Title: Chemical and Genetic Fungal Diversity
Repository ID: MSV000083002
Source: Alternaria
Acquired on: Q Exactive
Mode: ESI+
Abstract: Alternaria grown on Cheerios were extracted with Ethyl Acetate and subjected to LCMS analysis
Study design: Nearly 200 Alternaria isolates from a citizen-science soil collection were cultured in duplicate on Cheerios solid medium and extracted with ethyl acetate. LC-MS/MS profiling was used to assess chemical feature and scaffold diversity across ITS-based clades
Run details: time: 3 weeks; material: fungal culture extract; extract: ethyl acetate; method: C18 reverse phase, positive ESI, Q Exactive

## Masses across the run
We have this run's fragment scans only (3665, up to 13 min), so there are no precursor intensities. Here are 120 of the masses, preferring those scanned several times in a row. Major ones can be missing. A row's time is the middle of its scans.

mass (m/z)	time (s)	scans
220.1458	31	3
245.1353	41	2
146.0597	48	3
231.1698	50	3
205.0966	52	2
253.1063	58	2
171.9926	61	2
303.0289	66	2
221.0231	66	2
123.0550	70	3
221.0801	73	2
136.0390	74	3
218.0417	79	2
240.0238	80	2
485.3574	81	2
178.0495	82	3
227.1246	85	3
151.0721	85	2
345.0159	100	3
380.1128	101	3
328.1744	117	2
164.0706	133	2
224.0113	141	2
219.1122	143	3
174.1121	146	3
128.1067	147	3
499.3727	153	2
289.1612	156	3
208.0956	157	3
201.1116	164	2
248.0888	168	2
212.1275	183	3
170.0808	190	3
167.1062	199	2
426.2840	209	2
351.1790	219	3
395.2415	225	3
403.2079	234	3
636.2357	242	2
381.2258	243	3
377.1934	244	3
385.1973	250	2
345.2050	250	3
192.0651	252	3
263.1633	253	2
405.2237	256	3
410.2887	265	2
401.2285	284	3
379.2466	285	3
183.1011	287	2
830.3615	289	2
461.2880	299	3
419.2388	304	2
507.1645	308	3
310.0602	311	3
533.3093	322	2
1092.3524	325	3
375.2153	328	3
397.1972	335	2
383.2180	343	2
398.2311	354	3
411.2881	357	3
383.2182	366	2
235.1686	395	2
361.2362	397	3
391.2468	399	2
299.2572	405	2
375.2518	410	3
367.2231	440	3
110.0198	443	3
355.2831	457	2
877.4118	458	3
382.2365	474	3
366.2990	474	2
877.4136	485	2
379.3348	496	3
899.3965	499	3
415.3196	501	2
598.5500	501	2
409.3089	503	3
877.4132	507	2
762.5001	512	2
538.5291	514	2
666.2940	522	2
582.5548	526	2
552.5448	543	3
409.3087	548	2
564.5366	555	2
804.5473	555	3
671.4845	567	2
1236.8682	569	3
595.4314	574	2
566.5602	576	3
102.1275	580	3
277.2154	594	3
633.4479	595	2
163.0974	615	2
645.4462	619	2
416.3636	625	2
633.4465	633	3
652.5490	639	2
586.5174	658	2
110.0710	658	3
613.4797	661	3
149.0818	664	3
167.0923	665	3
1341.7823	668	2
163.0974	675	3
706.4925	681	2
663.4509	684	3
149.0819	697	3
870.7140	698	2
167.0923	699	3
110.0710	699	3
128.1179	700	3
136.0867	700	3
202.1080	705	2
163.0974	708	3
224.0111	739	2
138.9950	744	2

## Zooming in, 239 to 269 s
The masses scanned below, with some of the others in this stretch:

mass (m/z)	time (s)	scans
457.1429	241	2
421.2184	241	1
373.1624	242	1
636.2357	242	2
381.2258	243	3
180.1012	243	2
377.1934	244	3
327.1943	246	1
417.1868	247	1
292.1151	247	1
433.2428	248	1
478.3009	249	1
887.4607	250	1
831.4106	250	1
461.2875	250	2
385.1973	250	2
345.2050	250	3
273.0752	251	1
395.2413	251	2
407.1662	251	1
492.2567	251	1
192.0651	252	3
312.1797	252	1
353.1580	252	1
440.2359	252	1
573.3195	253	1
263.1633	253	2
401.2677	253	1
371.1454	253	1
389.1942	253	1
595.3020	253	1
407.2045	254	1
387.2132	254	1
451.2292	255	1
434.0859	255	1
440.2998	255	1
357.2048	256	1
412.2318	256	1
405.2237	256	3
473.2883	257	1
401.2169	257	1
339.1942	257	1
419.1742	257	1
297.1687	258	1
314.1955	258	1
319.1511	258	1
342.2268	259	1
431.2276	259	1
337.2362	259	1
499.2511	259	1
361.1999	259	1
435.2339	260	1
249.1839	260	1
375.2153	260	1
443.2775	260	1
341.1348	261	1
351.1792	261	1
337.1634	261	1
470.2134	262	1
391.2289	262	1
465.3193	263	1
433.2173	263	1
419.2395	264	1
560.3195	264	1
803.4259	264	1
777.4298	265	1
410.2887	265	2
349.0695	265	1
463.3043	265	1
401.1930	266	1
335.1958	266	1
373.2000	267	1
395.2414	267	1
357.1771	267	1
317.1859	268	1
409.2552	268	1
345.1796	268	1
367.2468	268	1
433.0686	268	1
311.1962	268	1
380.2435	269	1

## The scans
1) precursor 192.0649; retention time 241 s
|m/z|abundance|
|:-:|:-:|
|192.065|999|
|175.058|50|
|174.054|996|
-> Ion formula C10H10NO3+; adduct and structure open. (p = 1.00).
Peak assignments: m/z 174.054 C10H8NO2+; m/z 192.065 C10H10NO3+ precursor

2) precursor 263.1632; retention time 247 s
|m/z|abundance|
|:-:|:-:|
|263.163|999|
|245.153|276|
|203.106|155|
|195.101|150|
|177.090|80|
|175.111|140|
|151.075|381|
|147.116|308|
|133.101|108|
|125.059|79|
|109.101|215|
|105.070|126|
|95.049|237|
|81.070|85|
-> Ion formula C16H23O3+; adduct and structure open. (p = 1.00).
Peak assignments: m/z 81.070 C6H9+; m/z 95.049 C6H7O+; m/z 105.070 C8H9+; m/z 109.101 C8H13+; m/z 125.059 C7H9O2+; m/z 133.101 C10H13+; m/z 147.116 C11H15+; m/z 151.075 C9H11O2+; m/z 175.111 C12H15O+; m/z 177.090 C11H13O2+; m/z 195.101 C11H15O3+; m/z 203.106 C13H15O2+; m/z 245.153 C16H21O2+; m/z 263.163 C16H23O3+ precursor

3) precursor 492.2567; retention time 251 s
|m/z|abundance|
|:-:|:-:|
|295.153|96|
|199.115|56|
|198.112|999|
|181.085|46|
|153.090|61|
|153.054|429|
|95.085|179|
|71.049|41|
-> Best ion formula, uncertain: C26H38NO8+. (p = 0.81).
Peak assignments: m/z 71.049 C4H7O+; m/z 95.085 C7H11+; m/z 153.054 C8H9O3+; m/z 153.090 C9H13O2+; m/z 181.085 C10H13O3+; m/z 198.112 C10H16NO3+; m/z 295.153 C16H23O5+

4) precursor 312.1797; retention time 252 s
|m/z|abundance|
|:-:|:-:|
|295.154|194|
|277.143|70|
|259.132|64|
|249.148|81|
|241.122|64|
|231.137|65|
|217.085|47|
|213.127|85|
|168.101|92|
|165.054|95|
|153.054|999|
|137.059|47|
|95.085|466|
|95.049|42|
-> C16H26NO5+; most likely C16H22O5 as [M+NH4]+. No structure assigned. (p = 0.98).
Peak assignments: m/z 95.049 C6H7O+; m/z 95.085 C7H11+; m/z 137.059 C8H9O2+; m/z 153.054 C8H9O3+; m/z 165.054 C9H9O3+; m/z 168.101 C9H14NO2+; m/z 213.127 C15H17O+; m/z 217.085 C13H13O3+; m/z 231.137 C15H19O2+; m/z 241.122 C16H17O2+; m/z 249.148 C15H21O3+; m/z 259.132 C16H19O3+; m/z 277.143 C16H21O4+; m/z 295.154 C16H23O5+

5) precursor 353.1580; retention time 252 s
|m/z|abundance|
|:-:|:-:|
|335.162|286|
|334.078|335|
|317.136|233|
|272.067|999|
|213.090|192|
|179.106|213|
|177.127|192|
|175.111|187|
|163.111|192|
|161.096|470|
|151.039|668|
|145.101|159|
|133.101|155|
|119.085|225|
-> C18H25O7+; most likely C18H24O7 as [M+H]+. No structure assigned. A better scan would help confirm this. (p = 0.72).
Peak assignments: m/z 119.085 C9H11+; m/z 133.101 C10H13+; m/z 145.101 C11H13+; m/z 151.039 C8H7O3+; m/z 161.096 C11H13O+; m/z 163.111 C11H15O+; m/z 175.111 C12H15O+; m/z 177.127 C12H17O+; m/z 179.106 C11H15O2+

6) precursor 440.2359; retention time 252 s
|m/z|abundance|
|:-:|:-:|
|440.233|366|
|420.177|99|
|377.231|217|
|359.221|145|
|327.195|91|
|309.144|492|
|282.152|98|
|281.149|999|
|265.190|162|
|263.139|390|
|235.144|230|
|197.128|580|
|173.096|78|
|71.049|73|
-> Low-mass fragments fit 71.049 C4H7O+.

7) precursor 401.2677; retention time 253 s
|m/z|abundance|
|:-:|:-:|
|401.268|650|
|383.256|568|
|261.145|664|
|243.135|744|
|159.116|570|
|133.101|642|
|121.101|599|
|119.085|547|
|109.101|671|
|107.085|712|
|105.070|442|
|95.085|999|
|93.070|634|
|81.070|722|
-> Ion formula C25H37O4+; adduct and structure open. (p = 1.00).
Peak assignments: m/z 81.070 C6H9+; m/z 93.070 C7H9+; m/z 95.085 C7H11+; m/z 105.070 C8H9+; m/z 107.085 C8H11+; m/z 109.101 C8H13+; m/z 119.085 C9H11+; m/z 133.101 C10H13+; m/z 159.116 C12H15+; m/z 383.256 C25H35O3+; m/z 401.268 C25H37O4+ precursor

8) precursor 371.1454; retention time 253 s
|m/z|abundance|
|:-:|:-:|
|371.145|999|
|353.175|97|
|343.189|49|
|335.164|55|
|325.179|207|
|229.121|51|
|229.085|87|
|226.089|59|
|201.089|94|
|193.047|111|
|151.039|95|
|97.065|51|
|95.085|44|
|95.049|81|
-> C19H24NaO6+; most likely C19H24O6 as [M+Na]+. No structure assigned. (p = 0.95).
Peak assignments: m/z 95.049 C6H7O+; m/z 95.085 C7H11+; m/z 97.065 C6H9O+; m/z 151.039 C8H7O3+; m/z 193.047 C8H10NaO4+; m/z 201.089 C11H14NaO2+; m/z 229.085 C14H13O3+; m/z 229.121 C15H17O2+; m/z 371.145 C19H24NaO6+ precursor

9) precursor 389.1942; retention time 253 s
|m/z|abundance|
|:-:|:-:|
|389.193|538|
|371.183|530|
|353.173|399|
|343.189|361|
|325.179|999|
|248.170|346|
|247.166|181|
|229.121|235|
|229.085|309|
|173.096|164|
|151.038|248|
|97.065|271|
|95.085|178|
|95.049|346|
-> C22H29O6+; most likely C22H28O6 as [M+H]+. No structure assigned. (p = 0.84).
Peak assignments: m/z 95.049 C6H7O+; m/z 95.085 C7H11+; m/z 97.065 C6H9O+; m/z 151.038 C8H7O3+; m/z 173.096 C12H13O+; m/z 229.085 C14H13O3+; m/z 229.121 C15H17O2+; m/z 325.179 C21H25O3+; m/z 343.189 C21H27O4+; m/z 353.173 C22H25O4+; m/z 389.193 C22H29O6+ precursor

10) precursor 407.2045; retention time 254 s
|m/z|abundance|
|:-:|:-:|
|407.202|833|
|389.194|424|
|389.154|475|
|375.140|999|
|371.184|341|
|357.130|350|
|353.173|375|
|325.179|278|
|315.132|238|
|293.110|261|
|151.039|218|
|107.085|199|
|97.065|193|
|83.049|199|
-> Neutral losses: H2O to 389.194, 2 H2O to 371.184, 3 H2O to 353.173. Low-mass fragments fit 107.085 C8H11+, 97.065 C6H9O+, 83.049 C5H7O+.

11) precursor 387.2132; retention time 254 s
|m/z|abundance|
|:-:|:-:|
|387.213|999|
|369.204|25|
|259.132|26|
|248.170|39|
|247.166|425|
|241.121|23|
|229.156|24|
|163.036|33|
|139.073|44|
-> C21H32NaO5+; most likely C21H32O5 as [M+Na]+. No structure assigned. (p = 0.94).
Peak assignments: m/z 139.073 C6H12NaO2+; m/z 163.036 C7H8NaO3+; m/z 229.156 C14H22NaO+; m/z 247.166 C14H24NaO2+; m/z 259.132 C16H19O3+; m/z 369.204 C21H30NaO4+; m/z 387.213 C21H32NaO5+ precursor
Structure candidates for C21H32O5 [M+Na]+, most likely first: Talarolutin B, CC1CC(=O)C2=C(O1)OC1(C)CCC3C(C)(C)C(O)CC(O)C3(C)C1C2 0.21; Tricycloalternarene 6a, CC(CCC(O)C(C)(C)O)C1=CCC2(C)OC3=C(CC12)C(=O)CCC3O 0.11; Tricycloalternarene E, CC(CO)CCCC(C)C1=CCC2(C)OC3=C(CC12O)C(=O)C(O)CC3 0.11; Tricycloalternarene 6b, CC(CCC(O)C(C)(C)O)C1=CCC2(C)OC3=C(CC12)C(=O)C(O)CC3 0.08; something else 0.49

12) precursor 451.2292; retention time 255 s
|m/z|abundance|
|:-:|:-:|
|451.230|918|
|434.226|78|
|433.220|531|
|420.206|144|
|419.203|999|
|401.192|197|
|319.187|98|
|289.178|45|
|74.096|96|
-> C22H36NaO8+; most likely C22H36O8 as [M+Na]+. No structure assigned. (p = 0.96).
Peak assignments: m/z 319.187 C17H28NaO4+; m/z 419.203 C21H32NaO7+; m/z 451.230 C22H36NaO8+ precursor

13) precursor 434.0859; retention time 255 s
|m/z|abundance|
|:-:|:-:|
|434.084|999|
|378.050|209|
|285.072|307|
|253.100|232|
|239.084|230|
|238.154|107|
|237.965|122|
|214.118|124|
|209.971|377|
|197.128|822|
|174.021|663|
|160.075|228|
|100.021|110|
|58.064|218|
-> Low-mass fragments fit 58.064 C3H8N+.

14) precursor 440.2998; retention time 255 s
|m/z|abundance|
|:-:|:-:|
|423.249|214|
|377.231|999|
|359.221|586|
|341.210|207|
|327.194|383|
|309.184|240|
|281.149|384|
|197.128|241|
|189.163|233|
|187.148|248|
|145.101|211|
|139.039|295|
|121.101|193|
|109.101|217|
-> Best ion formula, uncertain: C24H42NO6+. (p = 0.60).
Peak assignments: m/z 109.101 C8H13+; m/z 139.039 C7H7O3+; m/z 145.101 C11H13+; m/z 187.148 C14H19+; m/z 189.163 C14H21+; m/z 309.184 C21H25O2+; m/z 327.194 C21H27O3+; m/z 341.210 C22H29O3+; m/z 359.221 C22H31O4+; m/z 377.231 C22H33O5+

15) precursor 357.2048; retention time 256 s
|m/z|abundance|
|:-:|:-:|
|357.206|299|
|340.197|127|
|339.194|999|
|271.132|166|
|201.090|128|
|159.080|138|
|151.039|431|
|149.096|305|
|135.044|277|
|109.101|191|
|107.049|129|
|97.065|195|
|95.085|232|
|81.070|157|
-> Ion formula C22H29O4+; adduct and structure open. (p = 1.00).
Peak assignments: m/z 81.070 C6H9+; m/z 95.085 C7H11+; m/z 97.065 C6H9O+; m/z 107.049 C7H7O+; m/z 109.101 C8H13+; m/z 135.044 C8H7O2+; m/z 149.096 C10H13O+; m/z 151.039 C8H7O3+; m/z 159.080 C11H11O+; m/z 201.090 C13H13O2+; m/z 271.132 C17H19O3+; m/z 339.194 C22H27O3+; m/z 357.206 C22H29O4+ precursor

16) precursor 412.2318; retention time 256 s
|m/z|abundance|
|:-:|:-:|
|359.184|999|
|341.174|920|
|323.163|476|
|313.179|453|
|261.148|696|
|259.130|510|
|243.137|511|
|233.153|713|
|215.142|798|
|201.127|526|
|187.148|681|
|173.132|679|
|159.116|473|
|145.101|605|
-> C21H34NO7+; most likely C21H30O7 as [M+NH4]+. No structure assigned. (p = 0.98).
Peak assignments: m/z 145.101 C11H13+; m/z 159.116 C12H15+; m/z 173.132 C13H17+; m/z 187.148 C14H19+; m/z 201.127 C14H17O+; m/z 215.142 C15H19O+; m/z 233.153 C15H21O2+; m/z 261.148 C16H21O3+; m/z 313.179 C20H25O3+; m/z 323.163 C21H23O3+; m/z 341.174 C21H25O4+; m/z 359.184 C21H27O5+

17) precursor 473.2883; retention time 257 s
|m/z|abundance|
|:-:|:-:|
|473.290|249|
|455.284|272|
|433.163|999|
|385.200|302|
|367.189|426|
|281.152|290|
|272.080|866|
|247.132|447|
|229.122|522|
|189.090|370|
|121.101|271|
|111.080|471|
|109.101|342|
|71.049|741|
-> Low-mass fragments fit 111.080 C7H11O+, 109.101 C8H13+, 71.049 C4H7O+.

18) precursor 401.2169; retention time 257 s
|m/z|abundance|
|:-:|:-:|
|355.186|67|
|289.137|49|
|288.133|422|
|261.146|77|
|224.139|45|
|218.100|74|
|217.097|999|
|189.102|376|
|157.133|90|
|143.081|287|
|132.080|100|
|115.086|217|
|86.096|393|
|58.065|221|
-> [M+H]+ of C21H28N4O4; a weak lead is CC(C)CC1NC(=O)C(C)NC(=O)CNC(=O)C(=Cc2ccccc2)N(C)C1=O or something close to it. (p = 0.51). Likely class: Carboxylic acids and derivatives.
Peak assignments: m/z 58.065 C3H8N+; m/z 86.096 C5H12N+; m/z 115.086 C5H11N2O+; m/z 132.080 C9H10N+; m/z 143.081 C6H11N2O2+; m/z 157.133 C8H17N2O+; m/z 189.102 C11H13N2O+; m/z 217.097 C12H13N2O2+; m/z 224.139 C11H18N3O2+; m/z 288.133 C15H18N3O3+
Structure candidates for C21H28N4O4 [M+H]+, most likely first: CC(C)CC1NC(=O)C(C)NC(=O)CNC(=O)C(=Cc2ccccc2)N(C)C1=O 0.22; CCC(C)C1NC(=O)C(C)NC(=O)CNC(=O)C(=Cc2ccccc2)N(C)C1=O (in silico) 0.03; something else 0.75

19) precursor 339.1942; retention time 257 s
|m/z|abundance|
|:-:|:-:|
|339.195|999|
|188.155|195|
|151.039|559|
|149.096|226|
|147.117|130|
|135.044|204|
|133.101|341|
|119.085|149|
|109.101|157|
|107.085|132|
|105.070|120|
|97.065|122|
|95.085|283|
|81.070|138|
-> Ion formula C22H27O3+; adduct and structure open. (p = 1.00).
Peak assignments: m/z 81.070 C6H9+; m/z 95.085 C7H11+; m/z 97.065 C6H9O+; m/z 105.070 C8H9+; m/z 107.085 C8H11+; m/z 109.101 C8H13+; m/z 119.085 C9H11+; m/z 133.101 C10H13+; m/z 135.044 C8H7O2+; m/z 147.117 C11H15+; m/z 149.096 C10H13O+; m/z 151.039 C8H7O3+; m/z 188.155 C14H20+•; m/z 339.195 C22H27O3+ precursor

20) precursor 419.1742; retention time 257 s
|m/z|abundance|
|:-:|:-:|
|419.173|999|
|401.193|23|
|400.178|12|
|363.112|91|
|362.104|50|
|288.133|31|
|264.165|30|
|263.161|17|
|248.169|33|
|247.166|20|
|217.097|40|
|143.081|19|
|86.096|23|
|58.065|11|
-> Neutral losses: C4H8 to 363.112. Low-mass fragments fit 143.081 C6H11N2O2+, 86.096 C5H12N+, 58.065 C3H8N+. Commonly read as 86.096 (leucine or isoleucine immonium), though other structures fit.

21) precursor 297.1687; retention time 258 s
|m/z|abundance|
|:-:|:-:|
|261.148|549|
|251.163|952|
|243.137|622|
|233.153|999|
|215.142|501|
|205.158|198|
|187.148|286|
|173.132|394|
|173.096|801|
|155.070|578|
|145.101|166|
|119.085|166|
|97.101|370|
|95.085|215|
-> Ion formula C16H25O5+; adduct and structure open. (p = 0.99).
Peak assignments: m/z 95.085 C7H11+; m/z 97.101 C7H13+; m/z 119.085 C9H11+; m/z 145.101 C11H13+; m/z 155.070 C8H11O3+; m/z 173.132 C13H17+; m/z 187.148 C14H19+; m/z 205.158 C14H21O+; m/z 215.142 C15H19O+; m/z 233.153 C15H21O2+; m/z 243.137 C16H19O2+; m/z 251.163 C15H23O3+; m/z 261.148 C16H21O3+

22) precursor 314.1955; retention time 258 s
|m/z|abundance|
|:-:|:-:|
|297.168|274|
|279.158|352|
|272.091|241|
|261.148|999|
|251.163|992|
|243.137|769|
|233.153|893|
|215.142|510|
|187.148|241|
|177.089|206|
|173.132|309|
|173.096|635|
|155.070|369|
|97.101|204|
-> Ion formula C16H28NO5+; adduct and structure open. (p = 1.00).
Peak assignments: m/z 97.101 C7H13+; m/z 155.070 C8H11O3+; m/z 173.132 C13H17+; m/z 187.148 C14H19+; m/z 215.142 C15H19O+; m/z 233.153 C15H21O2+; m/z 243.137 C16H19O2+; m/z 251.163 C15H23O3+; m/z 261.148 C16H21O3+; m/z 279.158 C16H23O4+; m/z 297.168 C16H25O5+

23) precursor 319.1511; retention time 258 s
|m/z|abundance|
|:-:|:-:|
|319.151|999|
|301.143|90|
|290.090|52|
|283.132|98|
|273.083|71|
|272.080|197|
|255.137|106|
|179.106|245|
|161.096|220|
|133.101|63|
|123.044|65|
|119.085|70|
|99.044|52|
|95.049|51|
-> Low-mass fragments fit 133.101 C10H13+, 123.044 C7H7O2+, 119.085 C9H11+, 99.044 C5H7O2+, 95.049 C6H7O+.

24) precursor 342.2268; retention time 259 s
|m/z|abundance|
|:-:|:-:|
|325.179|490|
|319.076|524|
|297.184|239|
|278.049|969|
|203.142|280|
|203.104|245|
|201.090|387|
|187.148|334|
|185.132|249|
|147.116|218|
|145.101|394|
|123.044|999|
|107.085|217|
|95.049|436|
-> C18H32NO5+; most likely C18H28O5 as [M+NH4]+. No structure assigned. A better scan would help confirm this. (p = 0.89).
Peak assignments: m/z 95.049 C6H7O+; m/z 107.085 C8H11+; m/z 123.044 C7H7O2+; m/z 145.101 C11H13+; m/z 147.116 C11H15+; m/z 185.132 C14H17+; m/z 187.148 C14H19+

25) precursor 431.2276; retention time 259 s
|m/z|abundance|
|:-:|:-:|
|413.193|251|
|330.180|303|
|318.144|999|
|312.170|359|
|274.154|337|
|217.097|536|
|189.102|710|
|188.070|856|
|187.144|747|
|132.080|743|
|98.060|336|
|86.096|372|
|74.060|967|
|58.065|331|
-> [M+H]+ of C22H30N4O5; a weak lead is CC(C)CC1NC(=O)C(CO)N(C)C(=O)CNC(=O)C(=Cc2ccccc2)N(C)C1=O or something close to it. (p = 0.52). Likely class: Carboxylic acids and derivatives.
Peak assignments: m/z 58.065 C3H8N+; m/z 74.060 C3H8NO+; m/z 86.096 C5H12N+; m/z 98.060 C5H8NO+; m/z 132.080 C9H10N+; m/z 187.144 C9H19N2O2+; m/z 188.070 C11H10NO2+; m/z 189.102 C11H13N2O+; m/z 217.097 C12H13N2O2+; m/z 274.154 C15H20N3O2+; m/z 312.170 C18H22N3O2+; m/z 318.144 C16H20N3O4+; m/z 330.180 C18H24N3O3+; m/z 413.193 C22H27N3O5+•
Structure candidates for C22H30N4O5 [M+H]+, most likely first: CC(C)CC1NC(=O)C(CO)N(C)C(=O)CNC(=O)C(=Cc2ccccc2)N(C)C1=O 0.38; CCC(C)C1NC(=O)C(CO)N(C)C(=O)CNC(=O)C(=Cc2ccccc2)N(C)C1=O (in silico) 0.03; something else 0.59

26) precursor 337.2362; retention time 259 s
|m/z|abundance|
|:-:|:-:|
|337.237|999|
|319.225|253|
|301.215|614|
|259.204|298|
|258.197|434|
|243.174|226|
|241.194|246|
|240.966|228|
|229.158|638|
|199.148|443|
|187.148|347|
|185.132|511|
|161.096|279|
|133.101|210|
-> C20H33O4+; most likely C20H32O4 as [M+H]+. No structure assigned. (p = 0.95).
Peak assignments: m/z 133.101 C10H13+; m/z 161.096 C11H13O+; m/z 185.132 C14H17+; m/z 187.148 C14H19+; m/z 241.194 C18H25+; m/z 243.174 C17H23O+; m/z 258.197 C18H26O+•; m/z 259.204 C18H27O+; m/z 301.215 C20H29O2+; m/z 319.225 C20H31O3+; m/z 337.237 C20H33O4+ precursor

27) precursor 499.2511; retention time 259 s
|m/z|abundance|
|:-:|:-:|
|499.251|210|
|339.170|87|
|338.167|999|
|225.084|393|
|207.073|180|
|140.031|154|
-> Best ion formula, uncertain: C24H36N4NaO6+. (p = 0.54).
Peak assignments: m/z 140.031 C4H7NNaO3+; m/z 207.073 C8H12N2NaO3+; m/z 225.084 C8H14N2NaO4+; m/z 338.167 C14H25N3NaO5+; m/z 499.251 C24H36N4NaO6+ precursor

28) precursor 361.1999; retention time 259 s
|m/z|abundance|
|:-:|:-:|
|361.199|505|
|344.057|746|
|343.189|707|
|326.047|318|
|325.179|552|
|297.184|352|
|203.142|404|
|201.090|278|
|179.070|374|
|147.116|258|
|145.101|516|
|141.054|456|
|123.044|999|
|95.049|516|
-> C21H29O5+; most likely C21H28O5 as [M+H]+. No structure assigned. (p = 0.87). Likely class: Prenol lipids.
Peak assignments: m/z 95.049 C6H7O+; m/z 123.044 C7H7O2+; m/z 141.054 C7H9O3+; m/z 145.101 C11H13+; m/z 147.116 C11H15+; m/z 179.070 C10H11O3+; m/z 201.090 C13H13O2+; m/z 203.142 C14H19O+; m/z 297.184 C20H25O2+; m/z 325.179 C21H25O3+; m/z 343.189 C21H27O4+; m/z 361.199 C21H29O5+ precursor

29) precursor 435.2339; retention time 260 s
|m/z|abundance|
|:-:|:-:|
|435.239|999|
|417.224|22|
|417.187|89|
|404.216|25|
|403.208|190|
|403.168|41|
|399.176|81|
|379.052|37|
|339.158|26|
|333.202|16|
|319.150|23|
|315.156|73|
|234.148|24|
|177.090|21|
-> Neutral losses: H2O to 417.224, CH4O to 403.208.

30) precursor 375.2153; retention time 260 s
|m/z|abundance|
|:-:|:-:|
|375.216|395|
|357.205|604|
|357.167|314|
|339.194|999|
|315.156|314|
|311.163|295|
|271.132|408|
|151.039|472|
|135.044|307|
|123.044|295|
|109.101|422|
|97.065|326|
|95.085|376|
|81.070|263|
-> Ion formula C22H31O5+; adduct and structure open. (p = 1.00).
Peak assignments: m/z 81.070 C6H9+; m/z 95.085 C7H11+; m/z 97.065 C6H9O+; m/z 109.101 C8H13+; m/z 123.044 C7H7O2+; m/z 135.044 C8H7O2+; m/z 151.039 C8H7O3+; m/z 271.132 C17H19O3+; m/z 311.163 C20H23O3+; m/z 339.194 C22H27O3+; m/z 357.205 C22H29O4+; m/z 375.216 C22H31O5+ precursor

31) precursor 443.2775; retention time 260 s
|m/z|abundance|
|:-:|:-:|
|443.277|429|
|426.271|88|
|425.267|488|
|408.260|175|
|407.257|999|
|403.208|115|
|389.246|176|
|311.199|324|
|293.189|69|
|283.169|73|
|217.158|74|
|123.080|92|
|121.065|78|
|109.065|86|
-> Ion formula C27H39O5+; adduct and structure open. (p = 1.00).
Peak assignments: m/z 109.065 C7H9O+; m/z 121.065 C8H9O+; m/z 123.080 C8H11O+; m/z 217.158 C15H21O+; m/z 283.169 C19H23O2+; m/z 293.189 C21H25O+; m/z 311.199 C21H27O2+; m/z 389.246 C27H33O2+; m/z 407.257 C27H35O3+; m/z 425.267 C27H37O4+; m/z 443.277 C27H39O5+ precursor

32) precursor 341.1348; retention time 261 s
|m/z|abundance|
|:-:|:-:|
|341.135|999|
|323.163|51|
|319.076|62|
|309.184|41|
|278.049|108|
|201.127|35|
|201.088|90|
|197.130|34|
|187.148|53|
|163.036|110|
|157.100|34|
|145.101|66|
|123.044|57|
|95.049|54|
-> C18H22NaO5+; most likely C18H22O5 as [M+Na]+. No structure assigned. (p = 0.80).
Peak assignments: m/z 95.049 C6H7O+; m/z 123.044 C7H7O2+; m/z 145.101 C11H13+; m/z 157.100 C12H13+; m/z 163.036 C7H8NaO3+; m/z 187.148 C14H19+; m/z 201.088 C11H14NaO2+; m/z 201.127 C14H17O+; m/z 341.135 C18H22NaO5+ precursor

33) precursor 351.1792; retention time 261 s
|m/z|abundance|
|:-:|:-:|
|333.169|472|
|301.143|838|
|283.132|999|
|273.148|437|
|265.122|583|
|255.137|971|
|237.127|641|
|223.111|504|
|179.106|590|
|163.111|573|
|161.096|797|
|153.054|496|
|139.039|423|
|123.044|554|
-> C19H27O6+; most likely C19H26O6 as [M+H]+. No structure assigned. (p = 0.83).
Peak assignments: m/z 123.044 C7H7O2+; m/z 139.039 C7H7O3+; m/z 153.054 C8H9O3+; m/z 161.096 C11H13O+; m/z 163.111 C11H15O+; m/z 179.106 C11H15O2+; m/z 223.111 C16H15O+; m/z 237.127 C17H17O+; m/z 255.137 C17H19O2+; m/z 265.122 C18H17O2+; m/z 273.148 C17H21O3+; m/z 283.132 C18H19O3+; m/z 301.143 C18H21O4+; m/z 333.169 C19H25O5+
Structure candidates for C19H26O6 [M+H]+, most likely first: COC(=O)C(C)=CCCC(C)=CCC1(CC(=O)O)CC(=O)CCC1=O 0.07; C=C(CCC(=O)O)C1CCC2(C)OC3=C(CC12)C(=O)C(OC)CC3O (in silico) 0.03; something else 0.90

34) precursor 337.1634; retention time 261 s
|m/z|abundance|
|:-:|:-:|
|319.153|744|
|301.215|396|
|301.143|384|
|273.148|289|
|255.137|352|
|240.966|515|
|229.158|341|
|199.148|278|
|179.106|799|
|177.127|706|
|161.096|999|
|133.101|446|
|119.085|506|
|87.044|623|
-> C18H25O6+; most likely C18H24O6 as [M+H]+. No structure assigned. (p = 0.74).
Peak assignments: m/z 87.044 C4H7O2+; m/z 119.085 C9H11+; m/z 133.101 C10H13+; m/z 161.096 C11H13O+; m/z 177.127 C12H17O+; m/z 179.106 C11H15O2+; m/z 199.148 C15H19+; m/z 229.158 C16H21O+; m/z 255.137 C17H19O2+; m/z 273.148 C17H21O3+; m/z 301.143 C18H21O4+; m/z 319.153 C18H23O5+
Structure candidates for C18H24O6 [M+H]+, most likely first: Dihydrotetrodecamycin, CC1OC(=O)C2=C1OC1C(O)C3(O)CCCCC3C(C)(C2=O)C1C 0.05; CC(CCC(=O)O)C1=CCC2(C)OC3=C(CC12)C(=O)C(O)CC3O (in silico) 0.03; something else 0.92

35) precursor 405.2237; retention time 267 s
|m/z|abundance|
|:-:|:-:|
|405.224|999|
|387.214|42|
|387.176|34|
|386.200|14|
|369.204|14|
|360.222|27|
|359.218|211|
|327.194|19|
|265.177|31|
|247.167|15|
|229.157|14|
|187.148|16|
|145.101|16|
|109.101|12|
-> Best ion formula, uncertain: C21H34NaO6+. A better scan would help confirm this. (p = 0.86).
Peak assignments: m/z 109.101 C8H13+; m/z 145.101 C11H13+; m/z 187.148 C14H19+; m/z 247.167 C14H24NaO2+; m/z 265.177 C14H26NaO3+; m/z 327.194 C21H27O3+; m/z 359.218 C20H32NaO4+; m/z 387.214 C21H32NaO5+; m/z 405.224 C21H34NaO6+ precursor

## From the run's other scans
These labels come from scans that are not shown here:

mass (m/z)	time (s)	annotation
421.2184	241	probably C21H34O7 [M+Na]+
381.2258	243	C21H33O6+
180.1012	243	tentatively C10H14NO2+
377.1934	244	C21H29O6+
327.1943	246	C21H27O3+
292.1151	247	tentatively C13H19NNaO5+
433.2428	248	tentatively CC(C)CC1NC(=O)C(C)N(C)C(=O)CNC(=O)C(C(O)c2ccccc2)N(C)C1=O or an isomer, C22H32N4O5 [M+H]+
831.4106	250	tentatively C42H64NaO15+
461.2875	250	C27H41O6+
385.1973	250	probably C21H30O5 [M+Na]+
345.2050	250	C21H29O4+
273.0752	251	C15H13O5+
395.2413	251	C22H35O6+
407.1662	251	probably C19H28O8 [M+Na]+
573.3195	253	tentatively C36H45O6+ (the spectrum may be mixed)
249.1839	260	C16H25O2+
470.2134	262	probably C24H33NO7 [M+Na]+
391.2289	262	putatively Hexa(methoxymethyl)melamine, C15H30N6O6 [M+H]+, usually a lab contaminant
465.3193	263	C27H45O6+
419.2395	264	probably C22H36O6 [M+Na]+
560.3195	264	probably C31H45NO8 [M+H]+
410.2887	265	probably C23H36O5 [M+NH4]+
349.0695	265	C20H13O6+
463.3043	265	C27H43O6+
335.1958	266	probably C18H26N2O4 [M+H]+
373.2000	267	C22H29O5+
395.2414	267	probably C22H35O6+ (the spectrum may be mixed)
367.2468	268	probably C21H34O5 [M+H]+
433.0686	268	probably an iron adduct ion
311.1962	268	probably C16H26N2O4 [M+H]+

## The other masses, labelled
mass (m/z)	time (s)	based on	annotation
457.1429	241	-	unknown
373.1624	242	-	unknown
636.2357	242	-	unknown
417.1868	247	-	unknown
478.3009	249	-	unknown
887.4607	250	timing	probably [2M+Na]+ of the molecule that gives 433.2428 (C22H32N4O5)
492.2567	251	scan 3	tentatively C26H38NO8+
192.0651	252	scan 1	C10H10NO3+
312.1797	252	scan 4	probably C16H22O5 [M+NH4]+
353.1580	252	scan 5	probably C18H24O7 [M+H]+
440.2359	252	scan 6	unknown
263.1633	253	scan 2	C16H23O3+
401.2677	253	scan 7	C25H37O4+
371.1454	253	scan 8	probably C19H24O6 [M+Na]+
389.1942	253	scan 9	probably C22H28O6 [M+H]+
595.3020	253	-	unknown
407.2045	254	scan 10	unknown
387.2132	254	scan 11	probably C21H32O5 [M+Na]+
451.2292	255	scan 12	probably C22H36O8 [M+Na]+
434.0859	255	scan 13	unknown
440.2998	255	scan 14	tentatively C24H42NO6+
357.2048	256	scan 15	C22H29O4+
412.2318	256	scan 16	probably C21H30O7 [M+NH4]+
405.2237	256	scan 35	tentatively C21H34NaO6+
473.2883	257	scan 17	unknown
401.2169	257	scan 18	tentatively CC(C)CC1NC(=O)C(C)NC(=O)CNC(=O)C(=Cc2ccccc2)N(C)C1=O or an isomer, C21H28N4O4 [M+H]+
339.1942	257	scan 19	C22H27O3+
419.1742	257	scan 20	unknown
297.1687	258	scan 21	C16H25O5+
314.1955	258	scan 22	C16H28NO5+
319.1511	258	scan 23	unknown
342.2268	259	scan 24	probably C18H28O5 [M+NH4]+
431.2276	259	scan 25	tentatively CC(C)CC1NC(=O)C(CO)N(C)C(=O)CNC(=O)C(=Cc2ccccc2)N(C)C1=O or an isomer, C22H30N4O5 [M+H]+
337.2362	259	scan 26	probably C20H32O4 [M+H]+
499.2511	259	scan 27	tentatively C24H36N4NaO6+
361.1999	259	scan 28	probably C21H28O5 [M+H]+
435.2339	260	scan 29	unknown
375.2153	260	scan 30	C22H31O5+
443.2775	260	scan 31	C27H39O5+
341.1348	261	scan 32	probably C18H22O5 [M+Na]+
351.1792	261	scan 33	probably C19H26O6 [M+H]+
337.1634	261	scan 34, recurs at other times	probably C18H24O6 [M+H]+ (perhaps background, or a peak's tail)
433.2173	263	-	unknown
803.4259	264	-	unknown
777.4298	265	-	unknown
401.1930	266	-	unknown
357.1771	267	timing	probably [M+Na]+ of the molecule that gives 335.1958 (C18H26N2O4)
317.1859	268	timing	probably [M+H-H2O]+ of the molecule that gives 335.1958 (C18H26N2O4)
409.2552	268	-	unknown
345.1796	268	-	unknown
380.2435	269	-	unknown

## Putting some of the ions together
- At 248 s, 2 masses probably come from one molecule, tentatively CC(C)CC1NC(=O)C(C)N(C)C(=O)CNC(=O)C(C(O)c2ccccc2)N(C)C1=O or an isomer (C22H32N4O5): 433.2428 [M+H]+ and 887.4607 [2M+Na]+.
- At 266 s, 3 masses probably come from one molecule, C18H26N2O4: 335.1958 [M+H]+, 357.1771 [M+Na]+ and 317.1859 [M+H-H2O]+.